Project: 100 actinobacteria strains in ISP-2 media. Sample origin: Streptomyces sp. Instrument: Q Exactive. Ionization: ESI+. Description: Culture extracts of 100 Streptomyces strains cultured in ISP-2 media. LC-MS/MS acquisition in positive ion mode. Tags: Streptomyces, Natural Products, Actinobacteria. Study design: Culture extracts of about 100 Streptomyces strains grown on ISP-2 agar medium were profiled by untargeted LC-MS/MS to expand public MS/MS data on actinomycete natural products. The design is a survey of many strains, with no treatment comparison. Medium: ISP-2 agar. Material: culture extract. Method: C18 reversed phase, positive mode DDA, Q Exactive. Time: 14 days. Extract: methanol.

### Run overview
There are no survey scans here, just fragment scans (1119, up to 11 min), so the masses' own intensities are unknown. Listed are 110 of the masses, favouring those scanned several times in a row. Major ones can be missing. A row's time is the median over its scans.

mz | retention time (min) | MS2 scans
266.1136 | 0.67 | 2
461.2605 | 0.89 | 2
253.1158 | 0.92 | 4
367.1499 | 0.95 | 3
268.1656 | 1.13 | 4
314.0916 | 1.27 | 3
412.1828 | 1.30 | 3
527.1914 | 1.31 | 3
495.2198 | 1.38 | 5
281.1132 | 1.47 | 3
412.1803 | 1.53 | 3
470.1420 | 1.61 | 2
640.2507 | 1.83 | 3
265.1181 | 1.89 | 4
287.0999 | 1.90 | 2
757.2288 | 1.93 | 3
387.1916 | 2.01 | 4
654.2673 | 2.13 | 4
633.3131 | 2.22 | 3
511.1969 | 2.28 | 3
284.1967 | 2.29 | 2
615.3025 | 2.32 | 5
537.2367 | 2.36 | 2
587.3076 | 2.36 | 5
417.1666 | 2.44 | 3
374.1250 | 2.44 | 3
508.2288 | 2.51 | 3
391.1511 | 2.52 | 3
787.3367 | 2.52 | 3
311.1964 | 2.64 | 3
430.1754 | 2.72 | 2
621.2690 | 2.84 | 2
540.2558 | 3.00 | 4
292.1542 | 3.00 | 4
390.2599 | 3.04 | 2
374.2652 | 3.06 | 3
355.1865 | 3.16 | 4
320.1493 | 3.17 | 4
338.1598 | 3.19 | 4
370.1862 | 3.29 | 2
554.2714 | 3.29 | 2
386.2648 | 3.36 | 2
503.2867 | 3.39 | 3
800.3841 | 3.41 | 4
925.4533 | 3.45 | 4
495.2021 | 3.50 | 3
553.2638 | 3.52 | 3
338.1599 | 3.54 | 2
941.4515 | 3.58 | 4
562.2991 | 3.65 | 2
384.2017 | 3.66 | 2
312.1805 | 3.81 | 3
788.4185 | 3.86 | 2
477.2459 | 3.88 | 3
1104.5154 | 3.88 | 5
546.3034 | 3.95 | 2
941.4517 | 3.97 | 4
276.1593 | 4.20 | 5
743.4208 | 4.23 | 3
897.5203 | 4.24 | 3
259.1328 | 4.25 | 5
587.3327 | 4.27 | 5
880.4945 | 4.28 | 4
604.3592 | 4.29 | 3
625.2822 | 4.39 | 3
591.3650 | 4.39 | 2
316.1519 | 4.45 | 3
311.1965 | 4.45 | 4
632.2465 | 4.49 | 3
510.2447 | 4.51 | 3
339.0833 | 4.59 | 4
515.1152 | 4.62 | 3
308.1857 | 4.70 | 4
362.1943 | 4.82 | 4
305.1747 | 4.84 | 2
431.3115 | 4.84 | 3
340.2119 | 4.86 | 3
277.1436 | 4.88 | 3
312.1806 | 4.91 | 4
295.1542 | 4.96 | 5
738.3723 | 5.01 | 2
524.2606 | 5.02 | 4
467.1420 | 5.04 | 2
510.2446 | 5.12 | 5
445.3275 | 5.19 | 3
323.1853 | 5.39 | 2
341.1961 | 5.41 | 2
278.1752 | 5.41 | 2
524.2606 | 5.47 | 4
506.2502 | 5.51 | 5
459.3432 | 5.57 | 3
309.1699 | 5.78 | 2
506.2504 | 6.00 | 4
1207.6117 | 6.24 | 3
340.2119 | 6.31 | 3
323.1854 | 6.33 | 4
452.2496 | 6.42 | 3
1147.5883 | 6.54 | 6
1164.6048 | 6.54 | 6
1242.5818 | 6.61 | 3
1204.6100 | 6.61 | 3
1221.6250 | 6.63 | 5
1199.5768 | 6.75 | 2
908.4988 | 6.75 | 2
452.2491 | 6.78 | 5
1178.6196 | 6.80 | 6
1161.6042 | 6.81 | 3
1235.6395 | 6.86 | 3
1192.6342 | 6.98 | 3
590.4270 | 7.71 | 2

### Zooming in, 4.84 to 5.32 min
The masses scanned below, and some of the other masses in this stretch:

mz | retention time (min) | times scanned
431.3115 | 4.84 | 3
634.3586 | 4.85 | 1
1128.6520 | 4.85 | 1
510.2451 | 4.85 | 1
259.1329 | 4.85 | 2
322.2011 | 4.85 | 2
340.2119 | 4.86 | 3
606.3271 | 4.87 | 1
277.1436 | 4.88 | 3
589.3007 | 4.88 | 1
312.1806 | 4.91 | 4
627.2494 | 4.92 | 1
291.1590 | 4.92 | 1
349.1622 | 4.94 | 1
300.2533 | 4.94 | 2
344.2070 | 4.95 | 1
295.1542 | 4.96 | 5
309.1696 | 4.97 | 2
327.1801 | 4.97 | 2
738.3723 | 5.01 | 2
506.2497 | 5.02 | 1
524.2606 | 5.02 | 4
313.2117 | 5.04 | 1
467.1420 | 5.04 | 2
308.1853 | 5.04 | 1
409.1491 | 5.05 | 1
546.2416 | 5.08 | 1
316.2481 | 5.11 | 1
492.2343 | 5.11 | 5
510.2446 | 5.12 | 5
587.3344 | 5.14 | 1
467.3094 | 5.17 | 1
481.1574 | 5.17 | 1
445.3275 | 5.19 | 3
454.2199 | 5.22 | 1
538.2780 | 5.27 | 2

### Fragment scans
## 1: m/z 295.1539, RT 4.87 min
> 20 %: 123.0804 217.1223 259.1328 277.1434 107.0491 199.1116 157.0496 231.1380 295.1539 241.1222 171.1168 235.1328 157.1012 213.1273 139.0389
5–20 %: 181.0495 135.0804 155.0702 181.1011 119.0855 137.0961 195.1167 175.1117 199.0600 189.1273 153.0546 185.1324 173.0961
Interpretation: Composition C16H23O5+; not identified further.
Peak formulas, by exact mass: m/z 107.0491 C7H7O+ (C9H16O4 lost); m/z 119.0855 C9H11+ (C7H12O5 lost); m/z 123.0804 C8H11O+ (C8H12O4 lost); m/z 135.0804 C9H11O+ (C7H12O4 lost); m/z 137.0961 C9H13O+ (C7H10O4 lost); m/z 139.0389 C7H7O3+ (C9H16O2 lost); m/z 153.0546 C8H9O3+ (C8H14O2 lost); m/z 155.0702 C8H11O3+ (C8H12O2 lost); m/z 157.0496 C7H9O4+ (C9H14O lost); m/z 157.1012 C12H13+ (C4H10O5 lost); m/z 171.1168 C13H15+ (C3H8O5 lost); m/z 173.0961 C12H13O+ (C4H10O4 lost); m/z 175.1117 C12H15O+ (C4H8O4 lost); m/z 181.0495 C9H9O4+ (C7H14O lost); m/z 181.1011 C14H13+; m/z 185.1324 C14H17+ (C2H6O5 lost); m/z 189.1273 C13H17O+ (C3H6O4 lost); m/z 195.1167 C15H15+; m/z 199.0600 C9H11O5+ (C7H12 lost); m/z 199.1116 C14H15O+; m/z 213.1273 C15H17O+; m/z 217.1223 C14H17O2+ (C2H6O3 lost); m/z 231.1380 C15H19O2+ (CH2O2 + H2O lost); m/z 235.1328 C14H19O3+ (C2H4O2 lost); m/z 241.1222 C16H17O2+ (3 H2O lost); m/z 259.1328 C16H19O3+ (2 H2O lost); m/z 277.1434 C16H21O4+ (H2O lost); m/z 295.1539 precursor

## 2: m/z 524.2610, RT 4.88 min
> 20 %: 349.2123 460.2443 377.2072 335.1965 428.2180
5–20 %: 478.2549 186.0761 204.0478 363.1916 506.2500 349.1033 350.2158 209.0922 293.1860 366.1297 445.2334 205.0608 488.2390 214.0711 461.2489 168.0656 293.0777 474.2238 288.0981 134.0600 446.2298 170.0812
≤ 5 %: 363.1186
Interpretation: C25H38N3O9+; most likely C25H37N3O9 as [M+H]+. No structure assigned.
Peak formulas, by exact mass: m/z 134.0600 C8H8NO+; m/z 168.0656 C8H10NO3+; m/z 170.0812 C8H12NO3+; m/z 186.0761 C8H12NO4+; m/z 205.0608 C10H9N2O3+; m/z 209.0922 C10H13N2O3+; m/z 214.0711 C9H12NO5+; m/z 288.0981 C14H14N3O4+; m/z 293.0777 C13H13N2O6+; m/z 293.1860 C16H25N2O3+; m/z 335.1965 C18H27N2O4+ (C7H11NO5 lost); m/z 349.1033 C16H17N2O7+ (C9H21NO2 lost); m/z 349.2123 C19H29N2O4+ (C6H9NO5 lost); m/z 363.1186 C17H19N2O7+ (C8H19NO2 lost); m/z 363.1916 C19H27N2O5+ (C6H11NO4 lost); m/z 366.1297 C16H20N3O7+ (C9H18O2 lost); m/z 377.2072 C20H29N2O5+ (C5H9NO4 lost); m/z 428.2180 C23H30N3O5+; m/z 445.2334 C24H33N2O6+ (CH5NO3 lost); m/z 446.2298 C23H32N3O6+ (C2H6O3 lost); m/z 460.2443 C24H34N3O6+ (CH2O2 + H2O lost); m/z 474.2238 C24H32N3O7+; m/z 478.2549 C24H36N3O7+ (CH2O2 lost); m/z 488.2390 C25H34N3O7+ (2 H2O lost); m/z 506.2500 C25H36N3O8+ (H2O lost)

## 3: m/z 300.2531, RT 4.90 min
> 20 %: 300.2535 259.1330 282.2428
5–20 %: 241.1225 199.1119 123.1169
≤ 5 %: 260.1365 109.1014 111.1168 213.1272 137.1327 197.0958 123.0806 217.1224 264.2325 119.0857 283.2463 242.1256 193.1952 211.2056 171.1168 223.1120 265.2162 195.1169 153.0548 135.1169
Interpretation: Tentative composition C17H34NO3+.

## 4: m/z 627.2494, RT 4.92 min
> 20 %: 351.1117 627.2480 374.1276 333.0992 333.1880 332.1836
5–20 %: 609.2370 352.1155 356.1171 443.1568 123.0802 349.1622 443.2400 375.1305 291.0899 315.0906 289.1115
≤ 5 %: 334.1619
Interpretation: Mass differences fit H2O to 609.2370. Formula candidates: C27H39N4O13+ 0.08.

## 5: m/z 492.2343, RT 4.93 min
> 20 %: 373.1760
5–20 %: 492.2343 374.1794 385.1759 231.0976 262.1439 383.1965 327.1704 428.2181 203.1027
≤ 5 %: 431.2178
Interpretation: C24H34N3O8+; most likely C24H33N3O8 as [M+H]+. No structure assigned. Likely class: Carboxylic acids and derivatives.
Peak formulas, by exact mass: m/z 203.1027 C8H15N2O4+; m/z 231.0976 C9H15N2O5+; m/z 262.1439 C15H20NO3+; m/z 327.1704 C19H23N2O3+ (C5H11NO5 lost); m/z 373.1760 C20H25N2O5+ (C4H9NO3 lost); m/z 383.1965 C22H27N2O4+ (C2H7NO4 lost); m/z 385.1759 C21H25N2O5+ (C3H9NO3 lost); m/z 428.2181 C23H30N3O5+ (CH2O2 + H2O lost); m/z 431.2178 C23H31N2O6+ (CH3NO2 lost); m/z 492.2343 precursor

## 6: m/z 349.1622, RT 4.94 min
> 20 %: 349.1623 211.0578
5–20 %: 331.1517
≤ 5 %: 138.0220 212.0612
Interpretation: C17H26NaO6+; most likely C17H26O6 as [M+Na]+. No structure assigned.
Peak formulas, by exact mass: m/z 211.0578 C8H12NaO5+ (C9H14O lost); m/z 331.1517 C17H24NaO5+ (H2O lost); m/z 349.1623 precursor

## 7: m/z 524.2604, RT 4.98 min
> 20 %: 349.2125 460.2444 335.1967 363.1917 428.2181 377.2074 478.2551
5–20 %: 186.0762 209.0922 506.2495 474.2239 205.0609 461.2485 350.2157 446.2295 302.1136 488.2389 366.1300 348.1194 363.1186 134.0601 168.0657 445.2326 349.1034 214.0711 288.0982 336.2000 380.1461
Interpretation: C25H38N3O9+; most likely C25H37N3O9 as [M+H]+. No structure assigned.
Peak formulas, by exact mass: m/z 134.0601 C8H8NO+; m/z 168.0657 C8H10NO3+; m/z 186.0762 C8H12NO4+; m/z 205.0609 C10H9N2O3+; m/z 209.0922 C10H13N2O3+; m/z 214.0711 C9H12NO5+; m/z 288.0982 C14H14N3O4+; m/z 302.1136 C15H16N3O4+; m/z 335.1967 C18H27N2O4+ (C7H11NO5 lost); m/z 348.1194 C16H18N3O6+ (C9H20O3 lost); m/z 349.1034 C16H17N2O7+ (C9H21NO2 lost); m/z 349.2125 C19H29N2O4+ (C6H9NO5 lost); m/z 363.1186 C17H19N2O7+ (C8H19NO2 lost); m/z 363.1917 C19H27N2O5+ (C6H11NO4 lost); m/z 366.1300 C16H20N3O7+ (C9H18O2 lost); m/z 377.2074 C20H29N2O5+ (C5H9NO4 lost); m/z 380.1461 C17H22N3O7+ (C8H16O2 lost); m/z 428.2181 C23H30N3O5+; m/z 445.2326 C24H33N2O6+ (CH5NO3 lost); m/z 446.2295 C23H32N3O6+ (C2H6O3 lost); m/z 460.2444 C24H34N3O6+ (CH2O2 + H2O lost); m/z 474.2239 C24H32N3O7+; m/z 478.2551 C24H36N3O7+ (CH2O2 lost); m/z 488.2389 C25H34N3O7+ (2 H2O lost); m/z 506.2495 C25H36N3O8+ (H2O lost)

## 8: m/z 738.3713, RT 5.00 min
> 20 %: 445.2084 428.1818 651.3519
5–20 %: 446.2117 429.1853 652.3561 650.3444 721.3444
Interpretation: Not annotated.

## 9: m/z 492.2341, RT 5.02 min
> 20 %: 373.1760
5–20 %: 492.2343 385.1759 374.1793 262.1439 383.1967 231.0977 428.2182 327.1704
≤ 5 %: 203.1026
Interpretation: C24H34N3O8+; most likely C24H33N3O8 as [M+H]+. No structure assigned. Likely class: Carboxylic acids and derivatives.
Peak formulas, by exact mass: m/z 203.1026 C8H15N2O4+; m/z 231.0977 C9H15N2O5+; m/z 262.1439 C15H20NO3+; m/z 327.1704 C19H23N2O3+ (C5H11NO5 lost); m/z 373.1760 C20H25N2O5+ (C4H9NO3 lost); m/z 383.1967 C22H27N2O4+ (C2H7NO4 lost); m/z 385.1759 C21H25N2O5+ (C3H9NO3 lost); m/z 428.2182 C23H30N3O5+ (CH2O2 + H2O lost); m/z 492.2343 precursor

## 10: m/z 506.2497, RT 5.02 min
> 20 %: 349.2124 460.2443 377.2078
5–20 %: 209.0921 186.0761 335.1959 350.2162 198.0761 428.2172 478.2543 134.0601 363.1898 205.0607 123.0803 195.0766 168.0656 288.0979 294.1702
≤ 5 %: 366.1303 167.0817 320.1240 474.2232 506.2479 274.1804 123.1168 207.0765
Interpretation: Appears at about the same time as scan 2, and together they fit one molecule, C25H37N3O9, as [M+H]+ there and [M+H-H2O]+ here. The ion is then C25H36N3O8+.
Peak formulas, by exact mass: m/z 123.0803 C8H11O+; m/z 123.1168 C9H15+; m/z 134.0601 C8H8NO+; m/z 167.0817 C8H11N2O2+; m/z 168.0656 C8H10NO3+; m/z 186.0761 C8H12NO4+; m/z 195.0766 C9H11N2O3+; m/z 198.0761 C9H12NO4+; m/z 205.0607 C10H9N2O3+; m/z 207.0765 C10H11N2O3+; m/z 209.0921 C10H13N2O3+; m/z 274.1804 C17H24NO2+; m/z 288.0979 C14H14N3O4+; m/z 294.1702 C16H24NO4+; m/z 320.1240 C15H18N3O5+ (C10H18O3 lost); m/z 335.1959 C18H27N2O4+ (C7H9NO4 lost); m/z 349.2124 C19H29N2O4+ (C6H7NO4 lost); m/z 363.1898 C19H27N2O5+ (C6H9NO3 lost); m/z 366.1303 C16H20N3O7+ (C9H16O lost); m/z 377.2078 C20H29N2O5+ (C5H7NO3 lost); m/z 428.2172 C23H30N3O5+ (C2H6O3 lost); m/z 460.2443 C24H34N3O6+ (CH2O2 lost); m/z 474.2232 C24H32N3O7+ (CH4O lost); m/z 478.2543 C24H36N3O7+ (CO lost); m/z 506.2479 precursor

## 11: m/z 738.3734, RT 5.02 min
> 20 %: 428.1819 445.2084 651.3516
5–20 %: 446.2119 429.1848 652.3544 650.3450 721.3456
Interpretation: Formula candidates: C43H52N3O8+ 0.10.

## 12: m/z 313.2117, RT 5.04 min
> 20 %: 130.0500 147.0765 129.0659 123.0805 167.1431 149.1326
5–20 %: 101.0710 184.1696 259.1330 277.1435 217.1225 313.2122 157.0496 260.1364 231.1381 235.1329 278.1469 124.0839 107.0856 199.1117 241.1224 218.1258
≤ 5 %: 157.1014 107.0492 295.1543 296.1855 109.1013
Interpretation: C16H29N2O4+; most likely C16H28N2O4 as [M+H]+. No structure assigned.
Peak formulas, by exact mass: m/z 101.0710 C4H9N2O+; m/z 107.0492 C7H7O+; m/z 107.0856 C8H11+; m/z 109.1013 C8H13+; m/z 123.0805 C8H11O+ (C8H18N2O3 lost); m/z 129.0659 C5H9N2O2+ (C11H20O2 lost); m/z 130.0500 C5H8NO3+ (C11H21NO lost); m/z 147.0765 C5H11N2O3+ (C11H18O lost); m/z 149.1326 C11H17+ (C5H12N2O4 lost); m/z 157.0496 C7H9O4+ (C9H20N2 lost); m/z 157.1014 C12H13+; m/z 167.1431 C11H19O+ (C5H10N2O3 lost); m/z 184.1696 C11H22NO+ (C5H7NO3 lost); m/z 199.1117 C14H15O+; m/z 217.1225 C14H17O2+; m/z 231.1381 C15H19O2+; m/z 235.1329 C14H19O3+; m/z 296.1855 C16H26NO4+ (NH3 lost); m/z 313.2122 precursor

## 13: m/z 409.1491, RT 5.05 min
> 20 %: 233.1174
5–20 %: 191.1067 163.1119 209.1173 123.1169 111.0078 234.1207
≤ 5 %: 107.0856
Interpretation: C20H25O9+; most likely C20H24O9 as [M+H]+. No structure assigned.
Peak formulas, by exact mass: m/z 107.0856 C8H11+; m/z 111.0078 C5H3O3+; m/z 123.1169 C9H15+; m/z 163.1119 C11H15O+; m/z 191.1067 C12H15O2+; m/z 209.1173 C12H17O3+; m/z 233.1174 C14H17O3+ (C6H8O6 lost)

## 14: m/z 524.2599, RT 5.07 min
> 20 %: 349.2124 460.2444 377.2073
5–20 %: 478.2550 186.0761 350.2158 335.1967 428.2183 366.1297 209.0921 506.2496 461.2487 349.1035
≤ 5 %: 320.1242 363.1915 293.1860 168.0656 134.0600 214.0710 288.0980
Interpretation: C25H38N3O9+; most likely C25H37N3O9 as [M+H]+. No structure assigned.
Peak formulas, by exact mass: m/z 134.0600 C8H8NO+; m/z 168.0656 C8H10NO3+; m/z 186.0761 C8H12NO4+; m/z 209.0921 C10H13N2O3+; m/z 214.0710 C9H12NO5+; m/z 288.0980 C14H14N3O4+; m/z 293.1860 C16H25N2O3+; m/z 320.1242 C15H18N3O5+; m/z 335.1967 C18H27N2O4+ (C7H11NO5 lost); m/z 349.1035 C16H17N2O7+ (C9H21NO2 lost); m/z 349.2124 C19H29N2O4+ (C6H9NO5 lost); m/z 363.1915 C19H27N2O5+ (C6H11NO4 lost); m/z 366.1297 C16H20N3O7+ (C9H18O2 lost); m/z 377.2073 C20H29N2O5+ (C5H9NO4 lost); m/z 428.2183 C23H30N3O5+; m/z 460.2444 C24H34N3O6+ (CH2O2 + H2O lost); m/z 478.2550 C24H36N3O7+ (CH2O2 lost); m/z 506.2496 C25H36N3O8+ (H2O lost)

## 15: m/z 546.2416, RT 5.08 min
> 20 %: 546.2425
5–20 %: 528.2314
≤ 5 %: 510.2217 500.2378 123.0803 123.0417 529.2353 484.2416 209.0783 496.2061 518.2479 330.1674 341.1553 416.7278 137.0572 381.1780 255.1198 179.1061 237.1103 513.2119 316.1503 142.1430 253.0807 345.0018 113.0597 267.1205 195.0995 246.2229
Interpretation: Appears at about the same time as scan 2, and together they fit one molecule, C25H37N3O9, as [M+H]+ there and [M+Na]+ here. So this ion is probably C25H37N3NaO9+.
Peak formulas, by exact mass: m/z 113.0597 C6H9O2+; m/z 123.0417 C5H8NaO2+; m/z 123.0803 C8H11O+; m/z 137.0572 C6H10NaO2+; m/z 179.1061 C11H15O2+; m/z 195.0995 C9H16NaO3+; m/z 209.0783 C9H14NaO4+; m/z 237.1103 C11H18NaO4+; m/z 246.2229 C17H28N+; m/z 267.1205 C12H20NaO5+; m/z 381.1780 C20H26N2NaO4+ (C5H11NO5 lost); m/z 484.2416 C24H35N3NaO6+ (CH2O3 lost); m/z 500.2378 C24H35N3NaO7+ (CH2O2 lost); m/z 518.2479 C24H37N3NaO8+ (CO lost); m/z 528.2314 C25H35N3NaO8+ (H2O lost); m/z 546.2425 precursor

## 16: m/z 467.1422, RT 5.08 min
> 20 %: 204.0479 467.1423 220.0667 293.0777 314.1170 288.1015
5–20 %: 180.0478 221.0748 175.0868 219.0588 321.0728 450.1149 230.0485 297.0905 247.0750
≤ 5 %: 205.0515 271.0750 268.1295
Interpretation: C20H27N4O5S2+; most likely C20H26N4O5S2 as [M+H]+. No structure assigned. Likely class: Carboxylic acids and derivatives.
Peak formulas, by exact mass: m/z 175.0868 C10H11N2O+; m/z 180.0478 C9H10NOS+; m/z 204.0479 C11H10NOS+; m/z 219.0588 C11H11N2OS+; m/z 220.0667 C11H12N2OS+•; m/z 221.0748 C11H13N2OS+; m/z 230.0485 C9H12NO4S+; m/z 268.1295 C12H18N3O4+ (C8H9NOS2 lost); m/z 293.0777 C14H17N2OS2+ (C6H10N2O4 lost); m/z 297.0905 C13H17N2O4S+ (C7H10N2OS lost); m/z 314.1170 C13H20N3O4S+ (C7H7NOS lost); m/z 321.0728 C15H17N2O2S2+ (C5H10N2O3 lost); m/z 450.1149 C20H24N3O5S2+ (NH3 lost); m/z 467.1423 precursor

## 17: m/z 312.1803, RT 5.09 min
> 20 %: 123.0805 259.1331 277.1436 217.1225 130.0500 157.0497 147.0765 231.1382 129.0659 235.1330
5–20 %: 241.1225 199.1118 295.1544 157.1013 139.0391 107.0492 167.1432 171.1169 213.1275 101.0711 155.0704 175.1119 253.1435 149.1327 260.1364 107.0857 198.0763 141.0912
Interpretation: Composition C16H26NO5+; not identified further.
Peak formulas, by exact mass: m/z 107.0492 C7H7O+; m/z 107.0857 C8H11+; m/z 123.0805 C8H11O+ (C8H15NO4 lost); m/z 139.0391 C7H7O3+ (C9H19NO2 lost); m/z 141.0912 C8H13O2+ (C8H13NO3 lost); m/z 149.1327 C11H17+ (C5H9NO5 lost); m/z 155.0704 C8H11O3+ (C8H15NO2 lost); m/z 157.0497 C7H9O4+ (C9H17NO lost); m/z 157.1013 C12H13+; m/z 167.1432 C11H19O+ (C5H7NO4 lost); m/z 171.1169 C13H15+; m/z 175.1119 C12H15O+ (C4H11NO4 lost); m/z 198.0763 C9H12NO4+ (C7H14O lost); m/z 199.1118 C14H15O+; m/z 213.1275 C15H17O+; m/z 217.1225 C14H17O2+; m/z 231.1382 C15H19O2+; m/z 235.1330 C14H19O3+ (C2H7NO2 lost); m/z 241.1225 C16H17O2+; m/z 253.1435 C14H21O4+ (C2H5NO lost); m/z 259.1331 C16H19O3+ (2 H2O + NH3 lost); m/z 277.1436 C16H21O4+ (H2O + NH3 lost); m/z 295.1544 C16H23O5+ (NH3 lost)

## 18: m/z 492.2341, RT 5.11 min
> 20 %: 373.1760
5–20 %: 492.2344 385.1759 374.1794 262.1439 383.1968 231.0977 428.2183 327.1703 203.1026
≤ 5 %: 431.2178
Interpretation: C24H34N3O8+; most likely C24H33N3O8 as [M+H]+. No structure assigned. Likely class: Carboxylic acids and derivatives.
Peak formulas, by exact mass: m/z 203.1026 C8H15N2O4+; m/z 231.0977 C9H15N2O5+; m/z 262.1439 C15H20NO3+; m/z 327.1703 C19H23N2O3+ (C5H11NO5 lost); m/z 373.1760 C20H25N2O5+ (C4H9NO3 lost); m/z 383.1968 C22H27N2O4+ (C2H7NO4 lost); m/z 385.1759 C21H25N2O5+ (C3H9NO3 lost); m/z 428.2183 C23H30N3O5+ (CH2O2 + H2O lost); m/z 431.2178 C23H31N2O6+ (CH3NO2 lost); m/z 492.2344 precursor

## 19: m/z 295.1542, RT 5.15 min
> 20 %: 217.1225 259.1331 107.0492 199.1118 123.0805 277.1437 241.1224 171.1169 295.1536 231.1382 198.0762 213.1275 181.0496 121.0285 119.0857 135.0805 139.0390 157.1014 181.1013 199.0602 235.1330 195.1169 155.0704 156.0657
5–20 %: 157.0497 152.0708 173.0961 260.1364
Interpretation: C16H23O5+; most likely C16H22O5 as [M+H]+. No structure assigned.
Peak formulas, by exact mass: m/z 107.0492 C7H7O+ (C9H16O4 lost); m/z 119.0857 C9H11+ (C7H12O5 lost); m/z 121.0285 C7H5O2+ (C9H18O3 lost); m/z 123.0805 C8H11O+ (C8H12O4 lost); m/z 135.0805 C9H11O+ (C7H12O4 lost); m/z 139.0390 C7H7O3+ (C9H16O2 lost); m/z 155.0704 C8H11O3+ (C8H12O2 lost); m/z 157.0497 C7H9O4+ (C9H14O lost); m/z 157.1014 C12H13+ (C4H10O5 lost); m/z 171.1169 C13H15+ (C3H8O5 lost); m/z 173.0961 C12H13O+ (C4H10O4 lost); m/z 181.0496 C9H9O4+ (C7H14O lost); m/z 181.1013 C14H13+; m/z 195.1169 C15H15+; m/z 199.0602 C9H11O5+ (C7H12 lost); m/z 199.1118 C14H15O+; m/z 213.1275 C15H17O+; m/z 217.1225 C14H17O2+ (C2H6O3 lost); m/z 231.1382 C15H19O2+ (CH2O2 + H2O lost); m/z 235.1330 C14H19O3+ (C2H4O2 lost); m/z 241.1224 C16H17O2+ (3 H2O lost); m/z 259.1331 C16H19O3+ (2 H2O lost); m/z 277.1437 C16H21O4+ (H2O lost); m/z 295.1536 precursor

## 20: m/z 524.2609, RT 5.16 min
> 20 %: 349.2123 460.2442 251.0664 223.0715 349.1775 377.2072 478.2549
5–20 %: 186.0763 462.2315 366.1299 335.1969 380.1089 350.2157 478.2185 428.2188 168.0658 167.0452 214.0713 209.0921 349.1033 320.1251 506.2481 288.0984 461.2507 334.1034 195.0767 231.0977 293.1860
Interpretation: C25H38N3O9+; most likely C25H37N3O9 as [M+H]+. No structure assigned.
Peak formulas, by exact mass: m/z 167.0452 C7H7N2O3+; m/z 168.0658 C8H10NO3+; m/z 186.0763 C8H12NO4+; m/z 195.0767 C9H11N2O3+; m/z 209.0921 C10H13N2O3+; m/z 214.0713 C9H12NO5+; m/z 223.0715 C10H11N2O4+; m/z 231.0977 C9H15N2O5+; m/z 251.0664 C11H11N2O5+; m/z 288.0984 C14H14N3O4+; m/z 293.1860 C16H25N2O3+; m/z 320.1251 C15H18N3O5+; m/z 334.1034 C15H16N3O6+ (C10H22O3 lost); m/z 335.1969 C18H27N2O4+ (C7H11NO5 lost); m/z 349.1033 C16H17N2O7+ (C9H21NO2 lost); m/z 349.1775 C18H25N2O5+ (C7H13NO4 lost); m/z 349.2123 C19H29N2O4+ (C6H9NO5 lost); m/z 366.1299 C16H20N3O7+ (C9H18O2 lost); m/z 377.2072 C20H29N2O5+ (C5H9NO4 lost); m/z 380.1089 C16H18N3O8+ (C9H20O lost); m/z 428.2188 C23H30N3O5+; m/z 460.2442 C24H34N3O6+ (CH2O2 + H2O lost); m/z 478.2185 C23H32N3O8+ (C2H6O lost); m/z 478.2549 C24H36N3O7+ (CH2O2 lost); m/z 506.2481 C25H36N3O8+ (H2O lost)

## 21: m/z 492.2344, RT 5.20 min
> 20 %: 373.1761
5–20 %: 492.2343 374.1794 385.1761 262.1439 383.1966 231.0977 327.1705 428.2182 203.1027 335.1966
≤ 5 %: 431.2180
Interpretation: C24H34N3O8+; most likely C24H33N3O8 as [M+H]+. No structure assigned. Likely class: Carboxylic acids and derivatives.
Peak formulas, by exact mass: m/z 203.1027 C8H15N2O4+; m/z 231.0977 C9H15N2O5+; m/z 262.1439 C15H20NO3+; m/z 327.1705 C19H23N2O3+ (C5H11NO5 lost); m/z 335.1966 C18H27N2O4+ (C6H7NO4 lost); m/z 373.1761 C20H25N2O5+ (C4H9NO3 lost); m/z 383.1966 C22H27N2O4+ (C2H7NO4 lost); m/z 385.1761 C21H25N2O5+ (C3H9NO3 lost); m/z 428.2182 C23H30N3O5+ (CH2O2 + H2O lost); m/z 431.2180 C23H31N2O6+ (CH3NO2 lost); m/z 492.2343 precursor

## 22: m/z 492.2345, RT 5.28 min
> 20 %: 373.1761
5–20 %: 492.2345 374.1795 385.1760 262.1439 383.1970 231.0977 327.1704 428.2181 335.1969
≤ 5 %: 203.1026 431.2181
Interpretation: C24H34N3O8+; most likely C24H33N3O8 as [M+H]+. No structure assigned. Likely class: Carboxylic acids and derivatives.
Peak formulas, by exact mass: m/z 203.1026 C8H15N2O4+; m/z 231.0977 C9H15N2O5+; m/z 262.1439 C15H20NO3+; m/z 327.1704 C19H23N2O3+ (C5H11NO5 lost); m/z 335.1969 C18H27N2O4+ (C6H7NO4 lost); m/z 373.1761 C20H25N2O5+ (C4H9NO3 lost); m/z 383.1970 C22H27N2O4+ (C2H7NO4 lost); m/z 385.1760 C21H25N2O5+ (C3H9NO3 lost); m/z 428.2181 C23H30N3O5+ (CH2O2 + H2O lost); m/z 431.2181 C23H31N2O6+ (CH3NO2 lost); m/z 492.2345 precursor

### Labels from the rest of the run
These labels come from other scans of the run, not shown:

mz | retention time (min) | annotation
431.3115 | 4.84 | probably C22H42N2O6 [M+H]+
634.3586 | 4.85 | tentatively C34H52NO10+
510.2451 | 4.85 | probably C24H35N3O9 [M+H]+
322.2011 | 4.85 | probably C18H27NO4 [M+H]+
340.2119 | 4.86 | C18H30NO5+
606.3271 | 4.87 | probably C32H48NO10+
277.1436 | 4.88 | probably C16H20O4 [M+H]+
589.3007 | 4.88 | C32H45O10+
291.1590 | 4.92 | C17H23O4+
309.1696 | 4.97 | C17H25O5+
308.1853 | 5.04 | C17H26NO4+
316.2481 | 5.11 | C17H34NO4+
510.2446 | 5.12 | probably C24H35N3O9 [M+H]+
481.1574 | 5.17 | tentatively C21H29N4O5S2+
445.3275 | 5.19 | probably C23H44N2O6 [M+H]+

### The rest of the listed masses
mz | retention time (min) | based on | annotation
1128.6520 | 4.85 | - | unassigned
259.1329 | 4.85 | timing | probably [M+H-H2O]+ of the molecule that gives 277.1436 (C16H20O4)
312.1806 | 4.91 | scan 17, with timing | probably [M+NH4]+ of the molecule that gives 295.1542 (C16H22O5)
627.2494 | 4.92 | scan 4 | unassigned
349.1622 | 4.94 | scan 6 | probably C17H26O6 [M+Na]+
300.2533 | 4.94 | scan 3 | tentatively C17H34NO3+
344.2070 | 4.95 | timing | probably [M+NH4]+ of the molecule that gives 349.1622 (C17H26O6)
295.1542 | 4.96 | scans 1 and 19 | probably C16H22O5 [M+H]+
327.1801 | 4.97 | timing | probably [M+H]+ of the molecule that gives 349.1622 (C17H26O6)
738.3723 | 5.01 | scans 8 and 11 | unassigned
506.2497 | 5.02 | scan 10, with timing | probably [M+H-H2O]+ of the molecule that gives 524.2606 (C25H37N3O9)
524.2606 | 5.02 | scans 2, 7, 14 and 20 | probably C25H37N3O9 [M+H]+
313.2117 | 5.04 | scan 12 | probably C16H28N2O4 [M+H]+
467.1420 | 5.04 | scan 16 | probably C20H26N4O5S2 [M+H]+
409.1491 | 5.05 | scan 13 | probably C20H24O9 [M+H]+
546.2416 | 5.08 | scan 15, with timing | probably [M+Na]+ of the molecule that gives 524.2606 (C25H37N3O9)
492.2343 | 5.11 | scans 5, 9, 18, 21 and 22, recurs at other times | probably C24H33N3O8 [M+H]+ (perhaps background, or a peak's tail)
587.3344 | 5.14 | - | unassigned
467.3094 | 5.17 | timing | probably [M+Na]+ of the molecule that gives 445.3275 (C23H44N2O6)
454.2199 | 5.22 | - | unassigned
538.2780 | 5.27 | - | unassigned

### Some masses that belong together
- At 4.88 min, 2 masses probably come from one molecule, C16H20O4: 277.1436 [M+H]+ and 259.1329 [M+H-H2O]+.
- At 4.94 min, 3 masses probably come from one molecule, C17H26O6: 349.1622 [M+Na]+, 327.1801 [M+H]+ and 344.2070 [M+NH4]+.
- At 4.96 min, 2 masses probably come from one molecule, C16H22O5: 295.1542 [M+H]+ and 312.1806 [M+NH4]+.
- At 5.02 min, 3 masses probably come from one molecule, C25H37N3O9: 524.2606 [M+H]+, 546.2416 [M+Na]+ and 506.2497 [M+H-H2O]+.
- At 5.19 min, 2 masses probably come from one molecule, C23H44N2O6: 445.3275 [M+H]+ and 467.3094 [M+Na]+.